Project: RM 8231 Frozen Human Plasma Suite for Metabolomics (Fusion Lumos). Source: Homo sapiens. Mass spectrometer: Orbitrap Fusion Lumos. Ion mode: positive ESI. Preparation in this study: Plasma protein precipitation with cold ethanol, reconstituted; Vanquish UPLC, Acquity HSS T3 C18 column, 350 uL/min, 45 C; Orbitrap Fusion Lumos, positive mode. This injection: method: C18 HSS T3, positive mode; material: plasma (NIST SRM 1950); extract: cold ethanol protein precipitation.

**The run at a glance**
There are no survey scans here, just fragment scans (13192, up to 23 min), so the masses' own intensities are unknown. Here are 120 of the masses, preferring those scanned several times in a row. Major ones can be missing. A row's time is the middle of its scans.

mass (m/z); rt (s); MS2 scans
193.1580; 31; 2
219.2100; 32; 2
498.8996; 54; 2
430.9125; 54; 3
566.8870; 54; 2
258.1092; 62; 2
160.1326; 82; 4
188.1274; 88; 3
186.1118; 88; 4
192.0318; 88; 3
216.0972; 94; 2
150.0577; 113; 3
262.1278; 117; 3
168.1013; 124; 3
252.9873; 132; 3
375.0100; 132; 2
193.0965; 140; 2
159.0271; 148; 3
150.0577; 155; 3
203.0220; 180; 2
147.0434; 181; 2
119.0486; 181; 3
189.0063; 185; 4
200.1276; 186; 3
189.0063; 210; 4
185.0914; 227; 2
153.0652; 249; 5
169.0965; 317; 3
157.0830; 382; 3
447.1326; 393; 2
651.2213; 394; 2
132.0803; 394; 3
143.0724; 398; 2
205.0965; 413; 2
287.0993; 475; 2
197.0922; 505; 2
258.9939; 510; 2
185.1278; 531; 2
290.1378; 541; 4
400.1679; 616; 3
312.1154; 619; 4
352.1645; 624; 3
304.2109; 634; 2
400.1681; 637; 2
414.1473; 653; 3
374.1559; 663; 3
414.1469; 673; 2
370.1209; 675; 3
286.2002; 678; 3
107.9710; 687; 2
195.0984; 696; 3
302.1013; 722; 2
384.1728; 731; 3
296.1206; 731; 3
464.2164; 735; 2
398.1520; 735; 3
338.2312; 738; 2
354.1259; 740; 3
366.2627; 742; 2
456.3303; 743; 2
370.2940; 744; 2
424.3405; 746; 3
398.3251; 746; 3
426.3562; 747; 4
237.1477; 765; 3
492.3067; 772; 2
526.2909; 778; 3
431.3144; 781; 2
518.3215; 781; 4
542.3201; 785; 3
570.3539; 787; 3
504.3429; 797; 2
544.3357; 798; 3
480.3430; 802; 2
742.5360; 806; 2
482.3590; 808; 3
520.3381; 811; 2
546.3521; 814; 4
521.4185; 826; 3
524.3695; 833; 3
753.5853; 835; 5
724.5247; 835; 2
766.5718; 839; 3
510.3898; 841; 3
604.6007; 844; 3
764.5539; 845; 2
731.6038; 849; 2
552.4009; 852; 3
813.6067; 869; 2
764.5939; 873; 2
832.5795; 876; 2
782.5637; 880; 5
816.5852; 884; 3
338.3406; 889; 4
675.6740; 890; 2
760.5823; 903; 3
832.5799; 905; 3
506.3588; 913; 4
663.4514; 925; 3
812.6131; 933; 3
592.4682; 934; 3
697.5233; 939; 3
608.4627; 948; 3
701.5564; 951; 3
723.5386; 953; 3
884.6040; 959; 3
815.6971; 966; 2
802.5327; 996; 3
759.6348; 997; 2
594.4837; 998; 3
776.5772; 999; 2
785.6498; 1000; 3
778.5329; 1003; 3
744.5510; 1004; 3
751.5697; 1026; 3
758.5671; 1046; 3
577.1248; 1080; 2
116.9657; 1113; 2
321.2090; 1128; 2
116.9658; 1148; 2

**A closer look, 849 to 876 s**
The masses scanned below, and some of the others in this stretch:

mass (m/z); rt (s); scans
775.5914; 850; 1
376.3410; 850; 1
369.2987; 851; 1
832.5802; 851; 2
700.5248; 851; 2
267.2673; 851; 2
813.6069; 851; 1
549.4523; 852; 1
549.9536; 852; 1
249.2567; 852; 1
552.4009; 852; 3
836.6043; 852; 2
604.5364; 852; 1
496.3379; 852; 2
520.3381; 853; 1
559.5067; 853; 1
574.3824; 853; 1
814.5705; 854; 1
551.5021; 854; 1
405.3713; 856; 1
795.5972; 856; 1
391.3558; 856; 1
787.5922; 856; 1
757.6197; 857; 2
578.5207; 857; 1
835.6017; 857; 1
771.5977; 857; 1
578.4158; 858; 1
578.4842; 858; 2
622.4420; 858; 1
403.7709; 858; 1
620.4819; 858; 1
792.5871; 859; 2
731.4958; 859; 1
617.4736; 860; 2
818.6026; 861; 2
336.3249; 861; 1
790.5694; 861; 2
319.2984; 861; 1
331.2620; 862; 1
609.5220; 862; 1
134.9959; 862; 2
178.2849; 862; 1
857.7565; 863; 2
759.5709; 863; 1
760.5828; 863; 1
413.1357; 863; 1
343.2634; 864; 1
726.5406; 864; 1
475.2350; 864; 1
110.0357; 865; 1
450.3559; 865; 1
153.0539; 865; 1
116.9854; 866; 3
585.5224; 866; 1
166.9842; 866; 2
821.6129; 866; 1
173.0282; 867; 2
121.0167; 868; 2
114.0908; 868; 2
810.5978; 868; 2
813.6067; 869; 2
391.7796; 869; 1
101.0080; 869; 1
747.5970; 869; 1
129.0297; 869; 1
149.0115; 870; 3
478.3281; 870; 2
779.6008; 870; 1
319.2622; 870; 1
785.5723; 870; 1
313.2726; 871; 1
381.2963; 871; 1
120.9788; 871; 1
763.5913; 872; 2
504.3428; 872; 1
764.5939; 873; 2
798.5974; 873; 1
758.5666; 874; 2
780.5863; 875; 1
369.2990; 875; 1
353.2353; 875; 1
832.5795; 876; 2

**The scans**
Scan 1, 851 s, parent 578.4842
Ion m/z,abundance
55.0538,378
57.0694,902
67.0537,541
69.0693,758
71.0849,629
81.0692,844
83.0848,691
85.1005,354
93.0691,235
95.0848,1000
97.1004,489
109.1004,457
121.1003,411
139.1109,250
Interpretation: Tentative composition C36H65O5+.

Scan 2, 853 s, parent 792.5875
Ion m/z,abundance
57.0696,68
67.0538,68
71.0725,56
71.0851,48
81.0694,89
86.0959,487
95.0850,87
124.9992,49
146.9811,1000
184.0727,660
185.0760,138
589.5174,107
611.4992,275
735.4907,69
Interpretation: The ion is C46H83NO7P+. (p = 0.91). Class: Glycerophospholipids.
Fragment ions: m/z 611.4992 C40H67O4+ (loss of C6H16NO3P); m/z 589.5174 C41H67NO+•; m/z 184.0727 C5H15NO4P+; m/z 124.9992 C2H6O4P+; m/z 95.0850 C7H11+; m/z 86.0959 C5H12N+; m/z 81.0694 C6H9+; m/z 71.0851 C5H11+; m/z 67.0538 C5H7+; m/z 57.0696 C4H9+

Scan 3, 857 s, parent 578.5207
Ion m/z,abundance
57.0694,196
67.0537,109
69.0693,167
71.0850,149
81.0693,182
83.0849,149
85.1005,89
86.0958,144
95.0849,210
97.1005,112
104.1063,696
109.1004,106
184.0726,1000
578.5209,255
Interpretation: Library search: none. Formula: undetermined. Low-mass fragments fit 109.1004 C8H13+, 104.1063 C5H14NO+, 97.1005 C7H13+, 95.0849 C7H11+, 86.0958 C5H12N+, 85.1005 C6H13+, 83.0849 C6H11+, 81.0693 C6H9+, 71.0850 C5H11+, 69.0693 C5H9+, 67.0537 C5H7+, 57.0694 C4H9+.

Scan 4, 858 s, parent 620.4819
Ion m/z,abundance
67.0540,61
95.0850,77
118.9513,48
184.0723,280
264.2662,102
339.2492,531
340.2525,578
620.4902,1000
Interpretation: Tentative composition C33H68N2O6P+. What was isolated is the M+1 isotope of that ion.

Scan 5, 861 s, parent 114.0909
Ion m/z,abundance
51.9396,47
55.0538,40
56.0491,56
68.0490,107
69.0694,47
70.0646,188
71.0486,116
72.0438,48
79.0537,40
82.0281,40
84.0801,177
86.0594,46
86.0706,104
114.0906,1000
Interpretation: C6H12NO+; most likely C6H11NO as [M+H]+. No structure assigned. (p = 0.71).
Structure candidates for C6H11NO [M+H]+, most likely first: Caprolactam, OC1=NCCCCC1 (33%); 2-imino-4-methylpentanal, CC(C)CC(=N)C=O (5%); 2-iminohexanal, CCCCC(=N)C=O (5%); other (57%)
Fragment ions: m/z 114.0906 C6H12NO+ precursor; m/z 86.0594 C4H8NO+ (loss of C2H4); m/z 84.0801 C5H10N+ (loss of CH2O); m/z 79.0537 C6H7+ (loss of H2O + NH3); m/z 72.0438 C3H6NO+ (loss of C3H6); m/z 71.0486 C4H7O+ (loss of C2H5N); m/z 70.0646 C4H8N+ (loss of C2H4O); m/z 69.0694 C5H9+ (loss of CH3NO); m/z 68.0490 C4H6N+ (loss of C2H6O); m/z 56.0491 C3H6N+ (loss of C3H6O); m/z 55.0538 C4H7+ (loss of C2H5NO)

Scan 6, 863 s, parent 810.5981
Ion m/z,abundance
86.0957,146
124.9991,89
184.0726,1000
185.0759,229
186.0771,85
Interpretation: Fragments are those of a phosphatidylcholine. Mass fits PC 38:4, C46H84NO8P, as [M+H]+.
Fragment ions: m/z 184.0726 C5H15NO4P+; m/z 124.9991 C2H6O4P+; m/z 86.0957 C5H12N+

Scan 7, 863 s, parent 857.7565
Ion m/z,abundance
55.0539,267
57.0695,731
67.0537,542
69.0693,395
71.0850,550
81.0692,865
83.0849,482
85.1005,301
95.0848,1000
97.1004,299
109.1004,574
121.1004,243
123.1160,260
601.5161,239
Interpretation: C55H101O6+; most likely C55H100O6 as [M+H]+. No structure assigned. (p = 0.82).
Fragment ions: m/z 601.5161 C39H69O4+; m/z 123.1160 C9H15+; m/z 121.1004 C9H13+; m/z 109.1004 C8H13+; m/z 97.1004 C7H13+; m/z 95.0848 C7H11+; m/z 85.1005 C6H13+; m/z 83.0849 C6H11+; m/z 81.0692 C6H9+; m/z 71.0850 C5H11+; m/z 69.0693 C5H9+; m/z 67.0537 C5H7+; m/z 57.0695 C4H9+; m/z 55.0539 C4H7+

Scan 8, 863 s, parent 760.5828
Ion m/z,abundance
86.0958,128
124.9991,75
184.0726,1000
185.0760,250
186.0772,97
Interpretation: Level 3: PC 34:1 | C42H82NO8P | [M+H]+.
Fragment ions: m/z 184.0726 C5H15NO4P+; m/z 124.9991 C2H6O4P+; m/z 86.0958 C5H12N+

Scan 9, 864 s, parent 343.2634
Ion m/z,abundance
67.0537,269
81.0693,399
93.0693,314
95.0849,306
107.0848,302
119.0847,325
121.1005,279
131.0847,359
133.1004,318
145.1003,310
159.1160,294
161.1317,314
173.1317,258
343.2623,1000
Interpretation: Probably FA 22:6 methyl ester, C23H34O2, as [M+H]+. (p = 0.74).
Fragment ions: m/z 343.2623 C23H35O2+ precursor; m/z 173.1317 C13H17+ (loss of C10H18O2); m/z 161.1317 C12H17+ (loss of C11H18O2); m/z 159.1160 C12H15+ (loss of C11H20O2); m/z 145.1003 C11H13+ (loss of C12H22O2); m/z 133.1004 C10H13+; m/z 131.0847 C10H11+; m/z 121.1005 C9H13+; m/z 119.0847 C9H11+; m/z 107.0848 C8H11+; m/z 95.0849 C7H11+; m/z 93.0693 C7H9+; m/z 81.0693 C6H9+; m/z 67.0537 C5H7+

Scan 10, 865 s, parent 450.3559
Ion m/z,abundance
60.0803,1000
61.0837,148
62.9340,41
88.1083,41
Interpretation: Tentative composition C27H48NO4+. (p = 0.57).
Fragment ions: m/z 60.0803 C3H10N+

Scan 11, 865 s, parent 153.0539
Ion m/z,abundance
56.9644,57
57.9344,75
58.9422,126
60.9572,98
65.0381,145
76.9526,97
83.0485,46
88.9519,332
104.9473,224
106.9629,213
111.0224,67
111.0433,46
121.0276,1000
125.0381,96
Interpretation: C8H9O3+; most likely C8H8O3 as [M+H]+. No structure assigned. (p = 0.73).
Structure candidates for C8H8O3 [M+H]+, most likely first: Methyl salicylate, COC(=O)c1ccccc1O (45%); 2-(1-methoxyethylidene)cyclopent-4-ene-1,3-dione, COC(C)=C1C(=O)C=CC1=O (3%); other (52%)
Fragment ions: m/z 121.0276 C7H5O2+ (loss of CH4O); m/z 111.0433 C6H7O2+ (loss of C2H2O); m/z 83.0485 C5H7O+ (loss of C3H2O2); m/z 65.0381 C5H5+ (loss of C3H4O3)

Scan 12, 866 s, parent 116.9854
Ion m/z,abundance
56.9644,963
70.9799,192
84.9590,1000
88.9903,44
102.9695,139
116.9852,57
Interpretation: Likely inorganic or metal-containing ion. (p = 0.80)

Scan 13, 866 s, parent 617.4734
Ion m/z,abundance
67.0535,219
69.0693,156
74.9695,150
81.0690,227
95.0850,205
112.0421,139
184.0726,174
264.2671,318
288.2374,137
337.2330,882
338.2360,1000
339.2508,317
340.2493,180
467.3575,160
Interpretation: The ion is C36H66NaO6+. This ion alone may not settle the call. (p = 0.94).
Fragment ions: m/z 339.2508 C20H35O4+; m/z 337.2330 C18H34NaO4+; m/z 95.0850 C7H11+; m/z 81.0690 C6H9+; m/z 69.0693 C5H9+; m/z 67.0535 C5H7+

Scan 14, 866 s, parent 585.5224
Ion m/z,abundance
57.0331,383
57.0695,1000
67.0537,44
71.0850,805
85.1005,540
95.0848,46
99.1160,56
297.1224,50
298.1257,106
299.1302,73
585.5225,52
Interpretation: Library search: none. Formula candidates: C39H69O3+, score 0.76. Top candidate: [M+H]+ of C39H68O3. If C39H69O3+: fragments: 99.1160 C7H15+, 95.0848 C7H11+, 85.1005 C6H13+, 71.0850 C5H11+, 67.0537 C5H7+, 57.0695 C4H9+, 57.0331 C3H5O+.

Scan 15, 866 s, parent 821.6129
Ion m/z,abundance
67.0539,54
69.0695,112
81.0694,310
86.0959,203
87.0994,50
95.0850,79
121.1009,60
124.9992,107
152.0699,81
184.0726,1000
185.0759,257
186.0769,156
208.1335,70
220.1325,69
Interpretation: Tentative composition C47H86N2O7P+. This ion alone may not settle the call. (p = 0.56).
Fragment ions: m/z 220.1325 C13H18NO2+; m/z 184.0726 C5H15NO4P+; m/z 152.0699 C8H10NO2+; m/z 124.9992 C2H6O4P+; m/z 121.1009 C9H13+; m/z 95.0850 C7H11+; m/z 86.0959 C5H12N+; m/z 81.0694 C6H9+; m/z 69.0695 C5H9+; m/z 67.0539 C5H7+

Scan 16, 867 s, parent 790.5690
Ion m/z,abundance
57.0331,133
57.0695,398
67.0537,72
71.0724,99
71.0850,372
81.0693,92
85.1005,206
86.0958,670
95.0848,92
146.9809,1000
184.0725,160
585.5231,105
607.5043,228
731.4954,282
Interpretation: A weak lead: PC O-36:4, C44H82NO7P, [M+Na]+. (p = 0.54).
Fragment ions: m/z 731.4954 C41H73NaO7P+ (loss of C3H9N); m/z 607.5043 C41H67O3+; m/z 585.5231 C42H67N+•; m/z 146.9809 C2H5NaO4P+; m/z 95.0848 C7H11+; m/z 86.0958 C5H12N+; m/z 85.1005 C6H13+; m/z 81.0693 C6H9+; m/z 71.0850 C5H11+; m/z 67.0537 C5H7+; m/z 57.0695 C4H9+; m/z 57.0331 C3H5O+

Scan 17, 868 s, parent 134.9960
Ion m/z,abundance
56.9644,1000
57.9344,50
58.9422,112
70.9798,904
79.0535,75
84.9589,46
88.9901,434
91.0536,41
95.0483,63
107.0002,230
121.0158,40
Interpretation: Probably not a sample metabolite as such: calcium adduct ion, CaC2H7O4+. (p = 0.93)

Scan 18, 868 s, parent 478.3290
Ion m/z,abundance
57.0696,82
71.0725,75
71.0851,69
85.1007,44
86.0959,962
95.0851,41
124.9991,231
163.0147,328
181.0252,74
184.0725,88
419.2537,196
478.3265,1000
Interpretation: A weak lead: LPC 16:0, C24H50NO7P, [M+H-H2O]+. (p = 0.56).
Fragment ions: m/z 478.3265 C24H49NO6P+ precursor; m/z 419.2537 C21H40O6P+ (loss of C3H9N); m/z 184.0725 C5H15NO4P+; m/z 181.0252 C5H10O5P+; m/z 163.0147 C5H8O4P+; m/z 124.9991 C2H6O4P+; m/z 95.0851 C7H11+; m/z 86.0959 C5H12N+; m/z 85.1007 C6H13+; m/z 71.0851 C5H11+; m/z 57.0696 C4H9+

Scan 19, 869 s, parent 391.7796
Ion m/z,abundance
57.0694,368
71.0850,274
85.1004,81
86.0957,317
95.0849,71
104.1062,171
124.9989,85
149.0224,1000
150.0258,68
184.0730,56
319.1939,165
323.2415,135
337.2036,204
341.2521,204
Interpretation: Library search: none. Formula: undetermined. Low-mass fragments fit 104.1062 C5H14NO+, 95.0849 C7H11+, 86.0957 C5H12N+, 85.1004 C6H13+, 71.0850 C5H11+, 57.0694 C4H9+.

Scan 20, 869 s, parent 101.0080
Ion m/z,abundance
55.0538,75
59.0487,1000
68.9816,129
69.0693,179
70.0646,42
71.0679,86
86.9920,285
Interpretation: Probably not a sample metabolite as such: magnesium adduct ion, MgC2H5O3+. This scan alone may not settle the call. (p = 0.95)

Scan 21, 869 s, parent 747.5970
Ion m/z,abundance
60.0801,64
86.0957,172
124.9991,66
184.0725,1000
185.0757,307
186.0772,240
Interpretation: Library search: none. Formula candidates: C41H84N2O7P+, score 0.19. Low-mass fragments fit 86.0957 C5H12N+, 60.0801 C3H10N+.

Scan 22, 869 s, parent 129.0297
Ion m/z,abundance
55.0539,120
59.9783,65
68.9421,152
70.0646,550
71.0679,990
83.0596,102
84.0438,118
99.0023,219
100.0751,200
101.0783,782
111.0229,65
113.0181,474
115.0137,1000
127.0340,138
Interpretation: Probably not a sample metabolite as such: magnesium adduct ion, MgC6H5N2+. (p = 0.91)

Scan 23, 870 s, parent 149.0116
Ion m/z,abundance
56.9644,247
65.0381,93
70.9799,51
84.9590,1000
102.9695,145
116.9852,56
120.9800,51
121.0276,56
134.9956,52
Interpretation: Probably not a sample metabolite as such: calcium adduct ion, CaC3H9O4+. This scan alone may not settle the call. (p = 0.94)

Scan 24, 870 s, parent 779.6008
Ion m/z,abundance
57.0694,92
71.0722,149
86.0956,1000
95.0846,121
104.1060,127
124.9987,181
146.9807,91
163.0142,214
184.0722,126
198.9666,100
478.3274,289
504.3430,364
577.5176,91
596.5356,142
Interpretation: Probably SM 38:2;O2, C43H85N2O6P, as [M+Na]+. This ion alone may not settle the call. (p = 0.78).
Fragment ions: m/z 504.3430 C26H51NO6P+; m/z 478.3274 C24H49NO6P+; m/z 146.9807 C2H5NaO4P+; m/z 104.1060 C5H14NO+; m/z 95.0846 C7H11+; m/z 86.0956 C5H12N+; m/z 57.0694 C4H9+

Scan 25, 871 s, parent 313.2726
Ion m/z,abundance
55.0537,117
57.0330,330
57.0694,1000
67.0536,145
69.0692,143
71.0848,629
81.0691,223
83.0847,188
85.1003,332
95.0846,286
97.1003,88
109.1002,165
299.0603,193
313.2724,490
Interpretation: A weak lead: MG 16:0, C19H38O4, [M+H-H2O]+. (p = 0.63).
Fragment ions: m/z 313.2724 C19H37O3+ precursor; m/z 109.1002 C8H13+; m/z 97.1003 C7H13+; m/z 95.0846 C7H11+; m/z 85.1003 C6H13+; m/z 83.0847 C6H11+; m/z 81.0691 C6H9+; m/z 71.0848 C5H11+; m/z 69.0692 C5H9+; m/z 67.0536 C5H7+; m/z 57.0694 C4H9+; m/z 57.0330 C3H5O+; m/z 55.0537 C4H7+

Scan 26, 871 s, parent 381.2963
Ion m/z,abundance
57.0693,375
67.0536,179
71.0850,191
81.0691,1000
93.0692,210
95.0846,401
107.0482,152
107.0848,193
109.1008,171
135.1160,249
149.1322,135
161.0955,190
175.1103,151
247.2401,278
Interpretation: Probably MG 18:0, C21H42O4, as [M+Na]+. This ion alone may not settle the call. (p = 0.76).
Fragment ions: m/z 247.2401 C18H31+; m/z 149.1322 C11H17+; m/z 135.1160 C10H15+; m/z 109.1008 C8H13+; m/z 107.0848 C8H11+; m/z 107.0482 C7H7O+; m/z 95.0846 C7H11+; m/z 93.0692 C7H9+; m/z 81.0691 C6H9+; m/z 71.0850 C5H11+; m/z 67.0536 C5H7+; m/z 57.0693 C4H9+

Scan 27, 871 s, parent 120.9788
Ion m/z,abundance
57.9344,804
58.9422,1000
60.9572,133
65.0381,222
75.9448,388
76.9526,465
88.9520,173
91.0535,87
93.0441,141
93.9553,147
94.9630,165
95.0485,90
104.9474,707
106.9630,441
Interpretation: Likely inorganic or metal-containing ion. (p = 0.80)

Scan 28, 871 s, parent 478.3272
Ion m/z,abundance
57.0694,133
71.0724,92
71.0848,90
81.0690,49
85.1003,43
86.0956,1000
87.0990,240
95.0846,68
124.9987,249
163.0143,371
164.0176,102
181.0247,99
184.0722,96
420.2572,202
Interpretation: A weak lead: LPC 16:0, C24H50NO7P, [M+H-H2O]+. (p = 0.54).
Fragment ions: m/z 184.0722 C5H15NO4P+; m/z 181.0247 C5H10O5P+; m/z 163.0143 C5H8O4P+; m/z 124.9987 C2H6O4P+; m/z 95.0846 C7H11+; m/z 86.0956 C5H12N+; m/z 85.1003 C6H13+; m/z 81.0690 C6H9+; m/z 71.0848 C5H11+; m/z 57.0694 C4H9+

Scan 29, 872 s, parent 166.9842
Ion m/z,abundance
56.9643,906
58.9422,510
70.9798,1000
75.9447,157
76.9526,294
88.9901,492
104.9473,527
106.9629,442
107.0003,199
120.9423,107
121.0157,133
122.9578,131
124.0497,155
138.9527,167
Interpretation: Likely inorganic or metal-containing ion. (p = 0.80)

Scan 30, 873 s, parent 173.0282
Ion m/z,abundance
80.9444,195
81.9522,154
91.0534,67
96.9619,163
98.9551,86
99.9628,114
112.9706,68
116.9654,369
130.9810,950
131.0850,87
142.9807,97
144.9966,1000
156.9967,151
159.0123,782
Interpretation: Likely inorganic or metal-containing ion. This scan alone may not settle the call. (p = 0.78)

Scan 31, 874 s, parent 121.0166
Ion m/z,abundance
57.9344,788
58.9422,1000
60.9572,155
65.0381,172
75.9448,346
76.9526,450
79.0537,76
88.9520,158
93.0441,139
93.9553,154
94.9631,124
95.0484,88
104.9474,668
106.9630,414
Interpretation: Likely inorganic or metal-containing ion. (p = 0.80)

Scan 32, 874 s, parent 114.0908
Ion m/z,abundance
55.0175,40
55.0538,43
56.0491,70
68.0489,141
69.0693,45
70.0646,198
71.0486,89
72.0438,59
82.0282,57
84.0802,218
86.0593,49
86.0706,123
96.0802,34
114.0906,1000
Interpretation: C6H12NO+; most likely C6H11NO as [M+H]+. No structure assigned. (p = 0.70).
Structure candidates for C6H11NO [M+H]+, most likely first: Caprolactam, OC1=NCCCCC1 (16%); 2-imino-4-methylpentanal, CC(C)CC(=N)C=O (5%); 2-iminohexanal, CCCCC(=N)C=O (5%); other (74%)
Fragment ions: m/z 114.0906 C6H12NO+ precursor; m/z 96.0802 C6H10N+ (loss of H2O); m/z 86.0593 C4H8NO+ (loss of C2H4); m/z 84.0802 C5H10N+ (loss of CH2O); m/z 72.0438 C3H6NO+ (loss of C3H6); m/z 71.0486 C4H7O+ (loss of C2H5N); m/z 70.0646 C4H8N+ (loss of C2H4O); m/z 69.0693 C5H9+ (loss of CH3NO); m/z 68.0489 C4H6N+ (loss of C2H6O); m/z 56.0491 C3H6N+ (loss of C3H6O); m/z 55.0538 C4H7+ (loss of C2H5NO); m/z 55.0175 C3H3O+ (loss of C3H9N)

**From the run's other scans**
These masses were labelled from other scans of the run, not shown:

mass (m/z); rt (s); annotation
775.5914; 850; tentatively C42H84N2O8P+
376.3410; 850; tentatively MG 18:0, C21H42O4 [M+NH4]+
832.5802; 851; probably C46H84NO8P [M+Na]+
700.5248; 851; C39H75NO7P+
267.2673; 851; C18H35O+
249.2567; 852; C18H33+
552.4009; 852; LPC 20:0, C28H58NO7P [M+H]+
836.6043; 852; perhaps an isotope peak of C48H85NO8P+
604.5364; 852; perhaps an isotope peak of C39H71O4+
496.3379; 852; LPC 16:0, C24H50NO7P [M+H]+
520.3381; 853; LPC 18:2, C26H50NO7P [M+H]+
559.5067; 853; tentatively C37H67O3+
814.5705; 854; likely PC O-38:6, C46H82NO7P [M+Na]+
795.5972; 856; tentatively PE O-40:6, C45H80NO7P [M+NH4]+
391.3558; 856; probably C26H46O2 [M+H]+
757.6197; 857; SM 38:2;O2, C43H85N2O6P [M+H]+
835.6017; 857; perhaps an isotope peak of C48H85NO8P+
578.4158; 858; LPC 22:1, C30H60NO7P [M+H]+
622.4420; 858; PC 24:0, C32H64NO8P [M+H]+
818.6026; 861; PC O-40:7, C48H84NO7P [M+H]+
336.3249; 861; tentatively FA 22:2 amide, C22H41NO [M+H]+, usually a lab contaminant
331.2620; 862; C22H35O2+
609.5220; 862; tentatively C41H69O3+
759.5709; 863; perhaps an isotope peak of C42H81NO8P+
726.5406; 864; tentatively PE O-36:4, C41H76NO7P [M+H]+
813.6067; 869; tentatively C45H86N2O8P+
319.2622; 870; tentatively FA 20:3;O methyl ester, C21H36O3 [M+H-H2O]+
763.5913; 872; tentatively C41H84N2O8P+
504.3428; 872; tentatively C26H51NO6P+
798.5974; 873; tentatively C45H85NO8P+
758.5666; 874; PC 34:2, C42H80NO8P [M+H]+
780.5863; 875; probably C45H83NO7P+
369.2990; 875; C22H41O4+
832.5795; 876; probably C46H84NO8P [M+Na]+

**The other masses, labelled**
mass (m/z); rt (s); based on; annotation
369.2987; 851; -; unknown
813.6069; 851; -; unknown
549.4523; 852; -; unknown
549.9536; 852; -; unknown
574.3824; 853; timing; probably [M+Na]+ of the molecule that gives 552.4009 (LPC 20:0)
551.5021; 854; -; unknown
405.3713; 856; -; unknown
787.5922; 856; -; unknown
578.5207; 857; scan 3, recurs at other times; unknown (perhaps background, or a peak's tail)
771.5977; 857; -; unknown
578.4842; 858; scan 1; perhaps an isotope peak of C36H65O5+
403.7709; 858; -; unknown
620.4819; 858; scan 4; perhaps an isotope peak of C33H68N2O6P+
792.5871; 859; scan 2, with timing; probably [M+H]+ of the molecule that gives 814.5705 (likely PC O-38:6)
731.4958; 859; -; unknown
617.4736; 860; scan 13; probably C36H66NaO6+
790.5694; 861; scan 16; tentatively PC O-36:4, C44H82NO7P [M+Na]+
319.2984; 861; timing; probably [M+H-NH3]+ of the molecule that gives 336.3249 (tentatively FA 22:2 amide), usually a lab contaminant
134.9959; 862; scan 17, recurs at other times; probably a calcium adduct ion (perhaps background, or a peak's tail)
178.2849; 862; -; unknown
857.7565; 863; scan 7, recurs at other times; probably C55H100O6 [M+H]+ (perhaps background, or a peak's tail)
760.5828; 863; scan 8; PC 34:1, C42H82NO8P [M+H]+
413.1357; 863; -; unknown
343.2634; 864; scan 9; likely FA 22:6 methyl ester, C23H34O2 [M+H]+
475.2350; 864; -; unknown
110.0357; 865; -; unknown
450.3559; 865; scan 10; tentatively C27H48NO4+
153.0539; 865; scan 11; probably C8H8O3 [M+H]+
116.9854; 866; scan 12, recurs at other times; probably an inorganic or metal-containing ion (perhaps background, or a peak's tail)
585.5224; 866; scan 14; unknown
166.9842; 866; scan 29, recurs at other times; probably an inorganic or metal-containing ion (perhaps background, or a peak's tail)
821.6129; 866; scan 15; tentatively C47H86N2O7P+
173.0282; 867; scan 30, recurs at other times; probably an inorganic or metal-containing ion (perhaps background, or a peak's tail)
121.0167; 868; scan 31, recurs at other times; probably an inorganic or metal-containing ion (perhaps background, or a peak's tail)
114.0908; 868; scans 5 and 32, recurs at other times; probably C6H11NO [M+H]+ (perhaps background, or a peak's tail)
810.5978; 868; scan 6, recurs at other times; PC 38:4, C46H84NO8P [M+H]+ (perhaps background, or a peak's tail)
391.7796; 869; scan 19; unknown
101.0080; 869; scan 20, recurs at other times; probably a magnesium adduct ion (perhaps background, or a peak's tail)
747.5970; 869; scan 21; unknown
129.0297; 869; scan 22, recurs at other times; probably a magnesium adduct ion (perhaps background, or a peak's tail)
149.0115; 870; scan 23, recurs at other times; probably a calcium adduct ion (perhaps background, or a peak's tail)
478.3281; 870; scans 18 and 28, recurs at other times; tentatively LPC 16:0, C24H50NO7P [M+H-H2O]+ (perhaps background, or a peak's tail)
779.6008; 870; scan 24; likely SM 38:2;O2, C43H85N2O6P [M+Na]+
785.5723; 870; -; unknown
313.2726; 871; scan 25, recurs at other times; tentatively MG 16:0, C19H38O4 [M+H-H2O]+ (perhaps background, or a peak's tail)
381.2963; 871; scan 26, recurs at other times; likely MG 18:0, C21H42O4 [M+Na]+ (perhaps background, or a peak's tail)
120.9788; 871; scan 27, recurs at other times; probably an inorganic or metal-containing ion (perhaps background, or a peak's tail)
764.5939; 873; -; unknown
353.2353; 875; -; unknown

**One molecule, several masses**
- At 852 s, 2 masses probably come from one molecule, LPC 20:0 (C28H58NO7P): 552.4009 [M+H]+ and 574.3824 [M+Na]+.
- At 854 s, 2 masses probably come from one molecule, likely PC O-38:6 (C46H82NO7P): 814.5705 [M+Na]+ and 792.5871 [M+H]+.
- At 861 s, 2 masses probably come from one molecule, tentatively FA 22:2 amide (C22H41NO), usually a lab contaminant: 336.3249 [M+H]+ and 319.2984 [M+H-NH3]+.